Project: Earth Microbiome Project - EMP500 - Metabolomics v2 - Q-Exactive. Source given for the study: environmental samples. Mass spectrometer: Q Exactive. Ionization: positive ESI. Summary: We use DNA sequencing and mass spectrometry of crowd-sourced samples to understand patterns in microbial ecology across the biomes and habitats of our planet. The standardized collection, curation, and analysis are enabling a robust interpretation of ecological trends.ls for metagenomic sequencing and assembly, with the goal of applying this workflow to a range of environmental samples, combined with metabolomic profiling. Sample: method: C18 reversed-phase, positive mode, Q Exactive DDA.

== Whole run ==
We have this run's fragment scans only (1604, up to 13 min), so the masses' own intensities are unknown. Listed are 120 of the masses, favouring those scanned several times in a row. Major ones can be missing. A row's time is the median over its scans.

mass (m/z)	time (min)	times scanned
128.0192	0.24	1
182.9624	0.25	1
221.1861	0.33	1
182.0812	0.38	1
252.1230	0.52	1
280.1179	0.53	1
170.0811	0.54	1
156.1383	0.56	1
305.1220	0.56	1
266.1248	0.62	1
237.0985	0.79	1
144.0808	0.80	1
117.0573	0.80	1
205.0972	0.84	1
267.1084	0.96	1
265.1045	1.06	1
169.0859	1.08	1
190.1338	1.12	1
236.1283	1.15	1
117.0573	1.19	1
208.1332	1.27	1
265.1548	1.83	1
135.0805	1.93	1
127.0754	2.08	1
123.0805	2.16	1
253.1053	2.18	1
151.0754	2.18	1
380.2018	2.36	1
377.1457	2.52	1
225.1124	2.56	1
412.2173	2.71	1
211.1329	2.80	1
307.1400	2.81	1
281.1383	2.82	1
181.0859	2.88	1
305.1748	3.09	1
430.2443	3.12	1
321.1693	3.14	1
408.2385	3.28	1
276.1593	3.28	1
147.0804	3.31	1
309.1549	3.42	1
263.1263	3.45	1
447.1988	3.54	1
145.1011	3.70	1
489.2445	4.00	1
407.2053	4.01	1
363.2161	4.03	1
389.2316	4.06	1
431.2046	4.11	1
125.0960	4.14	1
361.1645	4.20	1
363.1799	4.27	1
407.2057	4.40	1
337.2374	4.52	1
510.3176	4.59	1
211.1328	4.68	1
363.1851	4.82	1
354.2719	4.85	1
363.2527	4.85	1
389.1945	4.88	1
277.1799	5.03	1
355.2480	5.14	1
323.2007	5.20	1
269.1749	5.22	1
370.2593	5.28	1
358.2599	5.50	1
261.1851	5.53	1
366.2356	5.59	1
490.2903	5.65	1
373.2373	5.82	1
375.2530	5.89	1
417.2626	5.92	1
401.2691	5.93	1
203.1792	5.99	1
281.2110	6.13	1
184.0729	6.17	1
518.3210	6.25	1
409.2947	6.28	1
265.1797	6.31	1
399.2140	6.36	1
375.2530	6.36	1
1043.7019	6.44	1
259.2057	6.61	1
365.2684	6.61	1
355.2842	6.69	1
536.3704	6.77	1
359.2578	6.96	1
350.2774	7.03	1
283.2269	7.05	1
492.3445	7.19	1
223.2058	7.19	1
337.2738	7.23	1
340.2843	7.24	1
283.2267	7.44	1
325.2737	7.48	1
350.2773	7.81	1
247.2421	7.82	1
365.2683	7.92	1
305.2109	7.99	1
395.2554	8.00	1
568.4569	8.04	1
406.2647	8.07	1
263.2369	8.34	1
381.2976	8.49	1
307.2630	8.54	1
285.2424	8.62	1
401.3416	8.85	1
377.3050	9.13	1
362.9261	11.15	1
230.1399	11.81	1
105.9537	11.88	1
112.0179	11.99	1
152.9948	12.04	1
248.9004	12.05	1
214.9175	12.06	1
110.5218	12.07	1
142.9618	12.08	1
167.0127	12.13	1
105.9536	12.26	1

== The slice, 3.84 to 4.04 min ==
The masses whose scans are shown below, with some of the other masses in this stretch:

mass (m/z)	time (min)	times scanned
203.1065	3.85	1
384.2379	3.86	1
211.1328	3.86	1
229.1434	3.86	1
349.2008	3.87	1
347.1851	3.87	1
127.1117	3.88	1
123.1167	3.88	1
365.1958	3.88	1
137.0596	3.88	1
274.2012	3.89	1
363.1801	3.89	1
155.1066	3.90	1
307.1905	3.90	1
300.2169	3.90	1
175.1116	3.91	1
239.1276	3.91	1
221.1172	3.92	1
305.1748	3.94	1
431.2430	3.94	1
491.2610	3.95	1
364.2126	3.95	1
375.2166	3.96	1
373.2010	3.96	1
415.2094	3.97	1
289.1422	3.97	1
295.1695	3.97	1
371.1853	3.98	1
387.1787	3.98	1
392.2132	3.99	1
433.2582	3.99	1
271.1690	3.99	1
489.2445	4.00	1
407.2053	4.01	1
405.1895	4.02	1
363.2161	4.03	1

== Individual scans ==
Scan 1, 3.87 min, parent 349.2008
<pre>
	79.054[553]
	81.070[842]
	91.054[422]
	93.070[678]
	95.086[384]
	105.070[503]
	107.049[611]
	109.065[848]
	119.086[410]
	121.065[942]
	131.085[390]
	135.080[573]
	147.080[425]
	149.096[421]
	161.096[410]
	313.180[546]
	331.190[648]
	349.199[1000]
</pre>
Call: C20H29O5+; most likely C20H28O5 as [M+H]+. No structure assigned. Estimated probability 0.83.
Annotated peaks:
  79.054 = C6H7+
  81.070 = C6H9+
  91.054 = C7H7+
  93.070 = C7H9+
  95.086 = C7H11+
  105.070 = C8H9+
  107.049 = C7H7O+
  109.065 = C7H9O+
  119.086 = C9H11+
  121.065 = C8H9O+
  147.080 = C10H11O+
  149.096 = C10H13O+
  161.096 = C11H13O+
  313.180 = C20H25O3+ (2 H2O lost)
  331.190 = C20H27O4+ (H2O lost)
  349.199 = precursor

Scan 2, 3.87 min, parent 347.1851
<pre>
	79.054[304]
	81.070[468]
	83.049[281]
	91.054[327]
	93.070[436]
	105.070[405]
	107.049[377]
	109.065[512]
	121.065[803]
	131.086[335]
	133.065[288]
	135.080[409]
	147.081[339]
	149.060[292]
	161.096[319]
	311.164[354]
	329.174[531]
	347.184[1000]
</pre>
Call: The ion is C20H27O5+. Estimated probability 1.00.
Annotated peaks:
  79.054 = C6H7+
  81.070 = C6H9+
  83.049 = C5H7O+
  91.054 = C7H7+
  93.070 = C7H9+
  105.070 = C8H9+
  107.049 = C7H7O+
  109.065 = C7H9O+
  121.065 = C8H9O+
  133.065 = C9H9O+
  147.081 = C10H11O+
  149.060 = C9H9O2+
  161.096 = C11H13O+
  311.164 = C20H23O3+ (2 H2O lost)
  329.174 = C20H25O4+ (H2O lost)
  347.184 = precursor

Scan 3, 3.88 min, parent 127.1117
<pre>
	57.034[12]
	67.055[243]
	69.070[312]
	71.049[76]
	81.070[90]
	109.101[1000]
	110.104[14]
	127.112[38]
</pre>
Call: The ion is C8H15O+. Estimated probability 1.00.
Annotated peaks:
  67.055 = C5H7+ (C3H8O lost)
  69.070 = C5H9+ (C3H6O lost)
  71.049 = C4H7O+ (C4H8 lost)
  81.070 = C6H9+ (C2H6O lost)
  109.101 = C8H13+ (H2O lost)
  127.112 = precursor

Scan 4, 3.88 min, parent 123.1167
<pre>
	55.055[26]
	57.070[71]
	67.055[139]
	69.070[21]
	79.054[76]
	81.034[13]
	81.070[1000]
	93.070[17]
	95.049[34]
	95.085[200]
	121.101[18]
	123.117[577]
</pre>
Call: The ion is C9H15+. Estimated probability 1.00.
Annotated peaks:
  57.070 = C4H9+ (C5H6 lost)
  67.055 = C5H7+ (C4H8 lost)
  79.054 = C6H7+ (C3H8 lost)
  81.070 = C6H9+ (C3H6 lost)
  95.085 = C7H11+ (C2H4 lost)
  123.117 = precursor

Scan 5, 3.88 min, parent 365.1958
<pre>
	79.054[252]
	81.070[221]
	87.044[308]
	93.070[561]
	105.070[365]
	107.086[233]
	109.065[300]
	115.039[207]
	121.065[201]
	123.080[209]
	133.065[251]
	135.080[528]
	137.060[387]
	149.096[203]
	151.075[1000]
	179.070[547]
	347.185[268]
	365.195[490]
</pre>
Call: The ion is C20H29O6+. Estimated probability 1.00.
Annotated peaks:
  79.054 = C6H7+
  81.070 = C6H9+
  87.044 = C4H7O2+
  93.070 = C7H9+
  105.070 = C8H9+
  107.086 = C8H11+
  109.065 = C7H9O+
  115.039 = C5H7O3+
  121.065 = C8H9O+
  123.080 = C8H11O+
  133.065 = C9H9O+
  137.060 = C8H9O2+
  149.096 = C10H13O+
  151.075 = C9H11O2+
  179.070 = C10H11O3+
  347.185 = C20H27O5+ (H2O lost)
  365.195 = precursor

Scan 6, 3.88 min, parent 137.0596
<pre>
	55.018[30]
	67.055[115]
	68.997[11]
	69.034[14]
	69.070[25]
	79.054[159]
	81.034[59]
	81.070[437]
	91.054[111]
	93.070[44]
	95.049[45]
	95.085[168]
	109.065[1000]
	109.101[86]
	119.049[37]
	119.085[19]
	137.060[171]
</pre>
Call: The ion is C8H9O2+. Estimated probability 1.00.
Annotated peaks:
  67.055 = C5H7+ (C3H2O2 lost)
  79.054 = C6H7+ (C2H2O2 lost)
  81.034 = C5H5O+ (C3H4O lost)
  81.070 = C6H9+ (C2O2 lost)
  91.054 = C7H7+ (CH2O2 lost)
  93.070 = C7H9+ (CO2 lost)
  95.049 = C6H7O+ (C2H2O lost)
  109.065 = C7H9O+ (CO lost)
  137.060 = precursor

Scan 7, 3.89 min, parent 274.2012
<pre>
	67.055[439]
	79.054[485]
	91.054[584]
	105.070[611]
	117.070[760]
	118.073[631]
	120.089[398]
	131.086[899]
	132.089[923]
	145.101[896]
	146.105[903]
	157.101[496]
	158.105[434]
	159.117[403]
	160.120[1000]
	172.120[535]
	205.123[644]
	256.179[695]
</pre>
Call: The ion is C14H28NO4+. A better scan would help confirm this.

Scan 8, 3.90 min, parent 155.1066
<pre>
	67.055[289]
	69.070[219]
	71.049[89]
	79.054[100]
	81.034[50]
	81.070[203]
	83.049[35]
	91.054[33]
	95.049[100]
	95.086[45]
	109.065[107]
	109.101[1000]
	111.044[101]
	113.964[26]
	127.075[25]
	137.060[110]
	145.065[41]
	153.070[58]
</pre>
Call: C9H15O2+; most likely C9H14O2 as [M+H]+. No structure assigned. Estimated probability 0.83.
Annotated peaks:
  67.055 = C5H7+ (C4H8O2 lost)
  69.070 = C5H9+ (C4H6O2 lost)
  71.049 = C4H7O+ (C5H8O lost)
  79.054 = C6H7+ (C3H8O2 lost)
  81.034 = C5H5O+ (C4H10O lost)
  81.070 = C6H9+ (C3H6O2 lost)
  95.049 = C6H7O+ (C3H8O lost)
  95.086 = C7H11+ (C2H4O2 lost)
  109.065 = C7H9O+ (C2H6O lost)
  109.101 = C8H13+ (CH2O2 lost)
  111.044 = C6H7O2+ (C3H8 lost)

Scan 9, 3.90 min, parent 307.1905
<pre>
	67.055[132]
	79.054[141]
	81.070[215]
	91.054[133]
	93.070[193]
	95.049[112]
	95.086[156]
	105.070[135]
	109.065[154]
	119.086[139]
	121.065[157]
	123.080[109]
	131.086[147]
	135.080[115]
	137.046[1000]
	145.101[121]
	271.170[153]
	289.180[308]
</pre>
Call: The ion is C18H27O4+. Estimated probability 1.00.
Annotated peaks:
  67.055 = C5H7+
  79.054 = C6H7+
  81.070 = C6H9+
  91.054 = C7H7+
  93.070 = C7H9+
  95.049 = C6H7O+
  95.086 = C7H11+
  105.070 = C8H9+
  109.065 = C7H9O+
  119.086 = C9H11+
  121.065 = C8H9O+
  123.080 = C8H11O+
  271.170 = C18H23O2+ (2 H2O lost)
  289.180 = C18H25O3+ (H2O lost)

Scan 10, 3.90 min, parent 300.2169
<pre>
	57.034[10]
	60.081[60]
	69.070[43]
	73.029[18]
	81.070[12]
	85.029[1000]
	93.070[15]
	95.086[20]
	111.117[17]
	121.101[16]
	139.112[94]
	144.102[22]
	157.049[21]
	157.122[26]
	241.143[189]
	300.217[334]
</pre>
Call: CAR 9:1, C16H29NO4, [M+H]+; acylcarnitine by its class-specific fragments.
Annotated peaks:
  60.081 = C3H10N+
  69.070 = C5H9+
  85.029 = C4H5O2+
  139.112 = C9H15O+
  241.143 = C13H21O4+ (C3H9N lost)
  300.217 = precursor

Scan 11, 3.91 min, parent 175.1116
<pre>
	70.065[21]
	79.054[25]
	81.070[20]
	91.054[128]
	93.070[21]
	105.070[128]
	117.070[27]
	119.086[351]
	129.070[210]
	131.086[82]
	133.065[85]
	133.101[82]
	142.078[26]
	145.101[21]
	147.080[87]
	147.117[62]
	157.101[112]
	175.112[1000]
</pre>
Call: The ion is C12H15O+. Estimated probability 1.00.
Annotated peaks:
  79.054 = C6H7+ (C6H8O lost)
  81.070 = C6H9+ (C6H6O lost)
  91.054 = C7H7+ (C5H8O lost)
  93.070 = C7H9+ (C5H6O lost)
  105.070 = C8H9+ (C4H6O lost)
  117.070 = C9H9+ (C3H6O lost)
  119.086 = C9H11+ (C3H4O lost)
  129.070 = C10H9+ (C2H6O lost)
  133.065 = C9H9O+ (C3H6 lost)
  147.080 = C10H11O+ (C2H4 lost)
  147.117 = C11H15+ (CO lost)
  157.101 = C12H13+ (H2O lost)
  175.112 = precursor

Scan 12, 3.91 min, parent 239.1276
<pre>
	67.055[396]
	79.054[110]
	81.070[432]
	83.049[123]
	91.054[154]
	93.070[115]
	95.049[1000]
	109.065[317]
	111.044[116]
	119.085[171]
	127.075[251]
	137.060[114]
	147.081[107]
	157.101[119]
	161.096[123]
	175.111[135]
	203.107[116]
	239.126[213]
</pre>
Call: The ion is C13H19O4+. Estimated probability 1.00.
Annotated peaks:
  67.055 = C5H7+
  79.054 = C6H7+
  81.070 = C6H9+
  83.049 = C5H7O+
  91.054 = C7H7+
  93.070 = C7H9+
  95.049 = C6H7O+
  109.065 = C7H9O+
  111.044 = C6H7O2+
  119.085 = C9H11+
  127.075 = C7H11O2+
  137.060 = C8H9O2+
  147.081 = C10H11O+ (C3H8O3 lost)
  157.101 = C12H13+
  161.096 = C11H13O+ (C2H6O3 lost)
  175.111 = C12H15O+ (CH2O2 + H2O lost)
  203.107 = C13H15O2+ (2 H2O lost)
  239.126 = precursor

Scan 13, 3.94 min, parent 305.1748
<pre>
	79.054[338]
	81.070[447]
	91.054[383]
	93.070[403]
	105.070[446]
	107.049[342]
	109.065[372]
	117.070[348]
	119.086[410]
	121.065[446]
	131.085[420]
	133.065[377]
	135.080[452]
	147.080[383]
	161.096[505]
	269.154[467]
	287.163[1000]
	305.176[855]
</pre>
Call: The ion is C18H25O4+. Estimated probability 1.00.
Annotated peaks:
  79.054 = C6H7+
  81.070 = C6H9+
  91.054 = C7H7+
  93.070 = C7H9+
  105.070 = C8H9+
  107.049 = C7H7O+
  109.065 = C7H9O+
  117.070 = C9H9+
  119.086 = C9H11+
  121.065 = C8H9O+
  133.065 = C9H9O+
  147.080 = C10H11O+
  161.096 = C11H13O+
  269.154 = C18H21O2+ (2 H2O lost)
  305.176 = precursor

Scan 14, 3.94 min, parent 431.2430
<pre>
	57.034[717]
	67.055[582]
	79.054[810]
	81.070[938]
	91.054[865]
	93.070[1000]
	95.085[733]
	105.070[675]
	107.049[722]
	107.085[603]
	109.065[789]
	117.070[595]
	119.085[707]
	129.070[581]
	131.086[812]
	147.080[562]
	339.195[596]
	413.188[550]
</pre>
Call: Formula C25H34O6 ([M+H]+), rings plus double bonds: 9. No structure assigned.
Annotated peaks:
  57.034 = C3H5O+
  67.055 = C5H7+
  79.054 = C6H7+
  81.070 = C6H9+
  91.054 = C7H7+
  93.070 = C7H9+
  95.085 = C7H11+
  105.070 = C8H9+
  107.049 = C7H7O+
  107.085 = C8H11+
  109.065 = C7H9O+
  117.070 = C9H9+
  119.085 = C9H11+
  129.070 = C10H9+
  147.080 = C10H11O+
  339.195 = C22H27O3+ (C3H8O3 lost)

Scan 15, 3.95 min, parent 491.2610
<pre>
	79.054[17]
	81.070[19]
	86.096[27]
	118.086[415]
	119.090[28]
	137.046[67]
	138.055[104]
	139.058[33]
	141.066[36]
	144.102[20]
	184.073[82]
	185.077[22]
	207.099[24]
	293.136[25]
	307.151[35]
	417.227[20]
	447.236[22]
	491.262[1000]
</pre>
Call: By mass alone: 141.066 C6H9N2O2+, 138.055 C7H8NO2+, 137.046 C5H5N4O+, 118.086 C5H12NO2+, 86.096 C5H12N+. Formula candidates: C23H35N6O6+ 0.32. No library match.

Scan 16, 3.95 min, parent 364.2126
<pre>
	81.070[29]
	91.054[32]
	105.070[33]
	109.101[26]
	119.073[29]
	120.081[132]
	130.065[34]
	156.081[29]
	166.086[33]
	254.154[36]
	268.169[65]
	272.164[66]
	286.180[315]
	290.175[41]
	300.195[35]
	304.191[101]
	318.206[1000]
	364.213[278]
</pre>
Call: C20H30NO5+; most likely C20H29NO5 as [M+H]+. No structure assigned. Estimated probability 0.97. Likely class: Carboxylic acids and derivatives.
Annotated peaks:
  120.081 = C8H10N+
  268.169 = C18H22NO+
  272.164 = C17H22NO2+ (C3H8O3 lost)
  286.180 = C18H24NO2+ (C2H6O3 lost)
  290.175 = C17H24NO3+ (C3H6O2 lost)
  304.191 = C18H26NO3+ (C2H4O2 lost)
  318.206 = C19H28NO3+ (CH2O2 lost)
  364.213 = precursor

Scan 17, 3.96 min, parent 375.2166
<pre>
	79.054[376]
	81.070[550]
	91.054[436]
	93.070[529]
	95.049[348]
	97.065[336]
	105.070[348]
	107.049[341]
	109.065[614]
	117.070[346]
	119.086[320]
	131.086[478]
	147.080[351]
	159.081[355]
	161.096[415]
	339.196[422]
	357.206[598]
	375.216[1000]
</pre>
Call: The ion is C22H31O5+. Estimated probability 1.00.
Annotated peaks:
  79.054 = C6H7+
  81.070 = C6H9+
  91.054 = C7H7+
  93.070 = C7H9+
  95.049 = C6H7O+
  97.065 = C6H9O+
  105.070 = C8H9+
  107.049 = C7H7O+
  109.065 = C7H9O+
  117.070 = C9H9+
  119.086 = C9H11+
  147.080 = C10H11O+
  159.081 = C11H11O+
  161.096 = C11H13O+
  339.196 = C22H27O3+ (2 H2O lost)
  357.206 = C22H29O4+ (H2O lost)
  375.216 = precursor

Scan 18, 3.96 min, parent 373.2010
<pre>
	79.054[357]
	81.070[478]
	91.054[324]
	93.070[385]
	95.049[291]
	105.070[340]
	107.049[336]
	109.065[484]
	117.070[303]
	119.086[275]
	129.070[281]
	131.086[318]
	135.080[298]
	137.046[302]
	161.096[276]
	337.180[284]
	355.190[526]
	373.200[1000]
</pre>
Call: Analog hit: Canrenoic acid | CC12CCC(=O)C=C1C=CC1C2CCC2(C)C1CCC2(O)CCC(=O)O | [M+H]+ | delta +13.9793 | +O -H2. 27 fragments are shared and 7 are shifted. So [M+H]+ of C22H28O5. Treat the relationship as a lead only.
Annotated peaks:
  79.054 = C6H7+
  81.070 = C6H9+
  91.054 = C7H7+
  93.070 = C7H9+
  95.049 = C6H7O+
  105.070 = C8H9+
  107.049 = C7H7O+
  109.065 = C7H9O+
  117.070 = C9H9+
  119.086 = C9H11+
  129.070 = C10H9+
  161.096 = C11H13O+
  373.200 = precursor

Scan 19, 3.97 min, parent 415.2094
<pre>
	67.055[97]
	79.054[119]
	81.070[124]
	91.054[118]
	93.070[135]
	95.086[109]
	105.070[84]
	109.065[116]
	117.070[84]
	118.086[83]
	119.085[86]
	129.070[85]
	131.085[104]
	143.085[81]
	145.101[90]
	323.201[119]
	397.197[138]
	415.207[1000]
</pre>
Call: Tentative composition C22H32NaO6+. Estimated probability 0.79.
Annotated peaks:
  67.055 = C5H7+
  79.054 = C6H7+
  81.070 = C6H9+
  91.054 = C7H7+
  93.070 = C7H9+
  95.086 = C7H11+
  105.070 = C8H9+
  109.065 = C7H9O+
  117.070 = C9H9+
  119.085 = C9H11+
  129.070 = C10H9+
  143.085 = C11H11+
  323.201 = C22H27O2+
  415.207 = precursor

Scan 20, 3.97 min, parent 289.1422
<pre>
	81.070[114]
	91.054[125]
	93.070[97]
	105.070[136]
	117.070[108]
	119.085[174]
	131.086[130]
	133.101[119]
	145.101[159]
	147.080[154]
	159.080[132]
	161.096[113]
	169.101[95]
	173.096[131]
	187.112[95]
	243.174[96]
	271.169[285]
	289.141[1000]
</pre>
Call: C15H22NaO4+; most likely C15H22O4 as [M+Na]+. No structure assigned. Estimated probability 0.92.
Annotated peaks:
  81.070 = C6H9+
  91.054 = C7H7+
  93.070 = C7H9+
  105.070 = C8H9+
  117.070 = C9H9+
  119.085 = C9H11+
  147.080 = C10H11O+
  159.080 = C11H11O+
  161.096 = C11H13O+
  169.101 = C13H13+
  173.096 = C12H13O+
  187.112 = C13H15O+
  289.141 = precursor

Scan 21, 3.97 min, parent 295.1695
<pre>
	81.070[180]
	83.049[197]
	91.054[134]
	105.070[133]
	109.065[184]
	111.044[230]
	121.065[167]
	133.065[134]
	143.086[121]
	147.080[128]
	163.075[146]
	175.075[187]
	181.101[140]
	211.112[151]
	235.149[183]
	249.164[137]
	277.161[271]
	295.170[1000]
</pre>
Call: Tentative composition C20H23O2+. Estimated probability 0.90.
Annotated peaks:
  81.070 = C6H9+
  83.049 = C5H7O+
  91.054 = C7H7+
  105.070 = C8H9+
  109.065 = C7H9O+
  111.044 = C6H7O2+
  121.065 = C8H9O+
  133.065 = C9H9O+
  143.086 = C11H11+
  147.080 = C10H11O+
  163.075 = C10H11O2+
  175.075 = C11H11O2+
  181.101 = C14H13+
  211.112 = C15H15O+ (C5H8O lost)
  235.149 = C18H19+ (C2H4O2 lost)
  249.164 = C19H21+ (CH2O2 lost)
  295.170 = precursor

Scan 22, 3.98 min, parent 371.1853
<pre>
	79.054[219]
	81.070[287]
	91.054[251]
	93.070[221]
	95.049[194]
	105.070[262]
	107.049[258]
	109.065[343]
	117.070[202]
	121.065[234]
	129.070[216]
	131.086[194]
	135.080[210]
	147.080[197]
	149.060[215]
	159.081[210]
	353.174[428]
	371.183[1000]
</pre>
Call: Tentative composition C20H28NaO5+. Estimated probability 0.64.
Annotated peaks:
  79.054 = C6H7+
  81.070 = C6H9+
  91.054 = C7H7+
  93.070 = C7H9+
  95.049 = C6H7O+
  105.070 = C8H9+
  107.049 = C7H7O+
  109.065 = C7H9O+
  117.070 = C9H9+
  121.065 = C8H9O+
  129.070 = C10H9+
  147.080 = C10H11O+
  149.060 = C9H9O2+
  159.081 = C11H11O+
  371.183 = precursor

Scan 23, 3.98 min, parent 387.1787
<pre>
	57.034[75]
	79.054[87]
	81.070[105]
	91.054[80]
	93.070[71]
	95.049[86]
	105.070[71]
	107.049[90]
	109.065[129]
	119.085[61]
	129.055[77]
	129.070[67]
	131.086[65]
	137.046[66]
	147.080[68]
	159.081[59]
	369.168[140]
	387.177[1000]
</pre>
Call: Tentative composition C20H28NaO6+. Estimated probability 0.72.
Annotated peaks:
  57.034 = C3H5O+
  79.054 = C6H7+
  81.070 = C6H9+
  91.054 = C7H7+
  93.070 = C7H9+
  95.049 = C6H7O+
  105.070 = C8H9+
  107.049 = C7H7O+
  109.065 = C7H9O+
  119.085 = C9H11+
  129.055 = C6H9O3+
  129.070 = C10H9+
  147.080 = C10H11O+
  159.081 = C11H11O+
  369.168 = C20H26NaO5+ (H2O lost)
  387.177 = precursor

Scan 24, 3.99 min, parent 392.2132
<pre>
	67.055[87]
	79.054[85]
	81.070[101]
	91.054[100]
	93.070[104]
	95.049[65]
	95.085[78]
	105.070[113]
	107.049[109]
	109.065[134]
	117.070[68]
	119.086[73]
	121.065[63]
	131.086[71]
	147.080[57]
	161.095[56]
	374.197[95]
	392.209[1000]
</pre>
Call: By mass alone: 121.065 C8H9O+, 119.086 C9H11+, 117.070 C9H9+, 109.065 C7H9O+, 107.049 C7H7O+, 105.070 C8H9+, 95.085 C7H11+, 95.049 C6H7O+, 93.070 C7H9+, 91.054 C7H7+, 81.070 C6H9+, 79.054 C6H7+, 67.055 C5H7+. Possible markers: 91.054 (benzyl or tropylium). Formula: undetermined. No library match.

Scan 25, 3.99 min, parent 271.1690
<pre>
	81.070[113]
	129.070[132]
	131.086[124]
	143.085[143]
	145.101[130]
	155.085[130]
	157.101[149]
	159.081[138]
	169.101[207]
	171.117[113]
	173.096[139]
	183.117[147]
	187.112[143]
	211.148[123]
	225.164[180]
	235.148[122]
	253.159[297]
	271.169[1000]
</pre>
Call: The ion is C18H23O2+. Estimated probability 0.99.
Annotated peaks:
  81.070 = C6H9+
  129.070 = C10H9+
  143.085 = C11H11+
  155.085 = C12H11+
  157.101 = C12H13+
  159.081 = C11H11O+
  169.101 = C13H13+
  171.117 = C13H15+
  173.096 = C12H13O+ (C6H10O lost)
  183.117 = C14H15+ (C4H8O2 lost)
  187.112 = C13H15O+ (C5H8O lost)
  211.148 = C16H19+ (C2H4O2 lost)
  225.164 = C17H21+ (CH2O2 lost)
  235.148 = C18H19+ (2 H2O lost)
  253.159 = C18H21O+ (H2O lost)
  271.169 = precursor

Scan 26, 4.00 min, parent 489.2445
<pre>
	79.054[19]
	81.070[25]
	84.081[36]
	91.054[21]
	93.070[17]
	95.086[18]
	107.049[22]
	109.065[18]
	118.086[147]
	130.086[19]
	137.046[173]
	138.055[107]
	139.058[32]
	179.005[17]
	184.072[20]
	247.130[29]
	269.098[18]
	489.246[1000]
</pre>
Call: By mass alone: 138.055 C7H8NO2+, 137.046 C5H5N4O+, 130.086 C6H12NO2+, 118.086 C5H12NO2+, 109.065 C7H9O+, 107.049 C7H7O+, 95.086 C7H11+, 93.070 C7H9+, 91.054 C7H7+, 84.081 C5H10N+, 81.070 C6H9+, 79.054 C6H7+. Possible markers: 84.081 (lysine or pipecolate immonium). Formula: undetermined. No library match.

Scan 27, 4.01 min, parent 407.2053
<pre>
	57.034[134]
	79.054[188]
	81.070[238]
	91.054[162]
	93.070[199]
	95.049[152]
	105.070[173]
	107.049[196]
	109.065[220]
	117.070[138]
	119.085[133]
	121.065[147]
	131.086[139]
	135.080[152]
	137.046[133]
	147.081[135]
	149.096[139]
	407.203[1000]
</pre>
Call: C20H32NaO7+; most likely C20H32O7 as [M+Na]+. No structure assigned. A better scan would help confirm this. Estimated probability 0.71.
Annotated peaks:
  57.034 = C3H5O+
  79.054 = C6H7+
  81.070 = C6H9+
  91.054 = C7H7+
  93.070 = C7H9+
  95.049 = C6H7O+
  105.070 = C8H9+
  107.049 = C7H7O+
  109.065 = C7H9O+
  117.070 = C9H9+
  119.085 = C9H11+
  121.065 = C8H9O+
  147.081 = C10H11O+
  149.096 = C10H13O+
  407.203 = precursor

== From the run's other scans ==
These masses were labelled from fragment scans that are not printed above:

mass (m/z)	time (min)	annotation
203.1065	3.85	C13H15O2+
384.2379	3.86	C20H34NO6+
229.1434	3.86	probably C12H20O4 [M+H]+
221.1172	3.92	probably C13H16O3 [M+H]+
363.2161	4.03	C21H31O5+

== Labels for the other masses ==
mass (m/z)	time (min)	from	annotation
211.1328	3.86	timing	probably [M+H-H2O]+ of the molecule that gives 229.1434 (C12H20O4)
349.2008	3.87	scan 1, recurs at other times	probably C20H28O5 [M+H]+ (perhaps background, or a peak's tail)
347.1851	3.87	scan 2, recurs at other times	C20H27O5+ (perhaps background, or a peak's tail)
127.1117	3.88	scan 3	C8H15O+
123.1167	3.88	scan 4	C9H15+
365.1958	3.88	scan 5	C20H29O6+
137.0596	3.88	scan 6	C8H9O2+
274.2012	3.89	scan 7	probably C14H28NO4+
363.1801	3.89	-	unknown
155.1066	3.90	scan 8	probably C9H14O2 [M+H]+
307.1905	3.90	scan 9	C18H27O4+
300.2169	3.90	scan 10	CAR 9:1, C16H29NO4 [M+H]+
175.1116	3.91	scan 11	C12H15O+
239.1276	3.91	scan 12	C13H19O4+
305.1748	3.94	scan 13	C18H25O4+
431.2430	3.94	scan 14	probably C25H34O6 [M+H]+
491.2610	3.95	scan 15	unknown
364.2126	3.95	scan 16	probably C20H29NO5 [M+H]+
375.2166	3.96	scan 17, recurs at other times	C22H31O5+ (perhaps background, or a peak's tail)
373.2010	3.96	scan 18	probably C22H28O5 [M+H]+
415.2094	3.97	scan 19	tentatively C22H32NaO6+
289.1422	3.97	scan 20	probably C15H22O4 [M+Na]+
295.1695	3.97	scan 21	tentatively C20H23O2+
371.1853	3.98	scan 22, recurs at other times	tentatively C20H28NaO5+ (perhaps background, or a peak's tail)
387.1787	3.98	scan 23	tentatively C20H28NaO6+
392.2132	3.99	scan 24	unknown
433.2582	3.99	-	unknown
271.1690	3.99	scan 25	C18H23O2+
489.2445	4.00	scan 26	unknown
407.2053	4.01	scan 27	probably C20H32O7 [M+Na]+
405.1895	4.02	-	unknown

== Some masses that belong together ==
- At 3.86 min, 2 masses probably come from one molecule, C12H20O4: 229.1434 [M+H]+ and 211.1328 [M+H-H2O]+.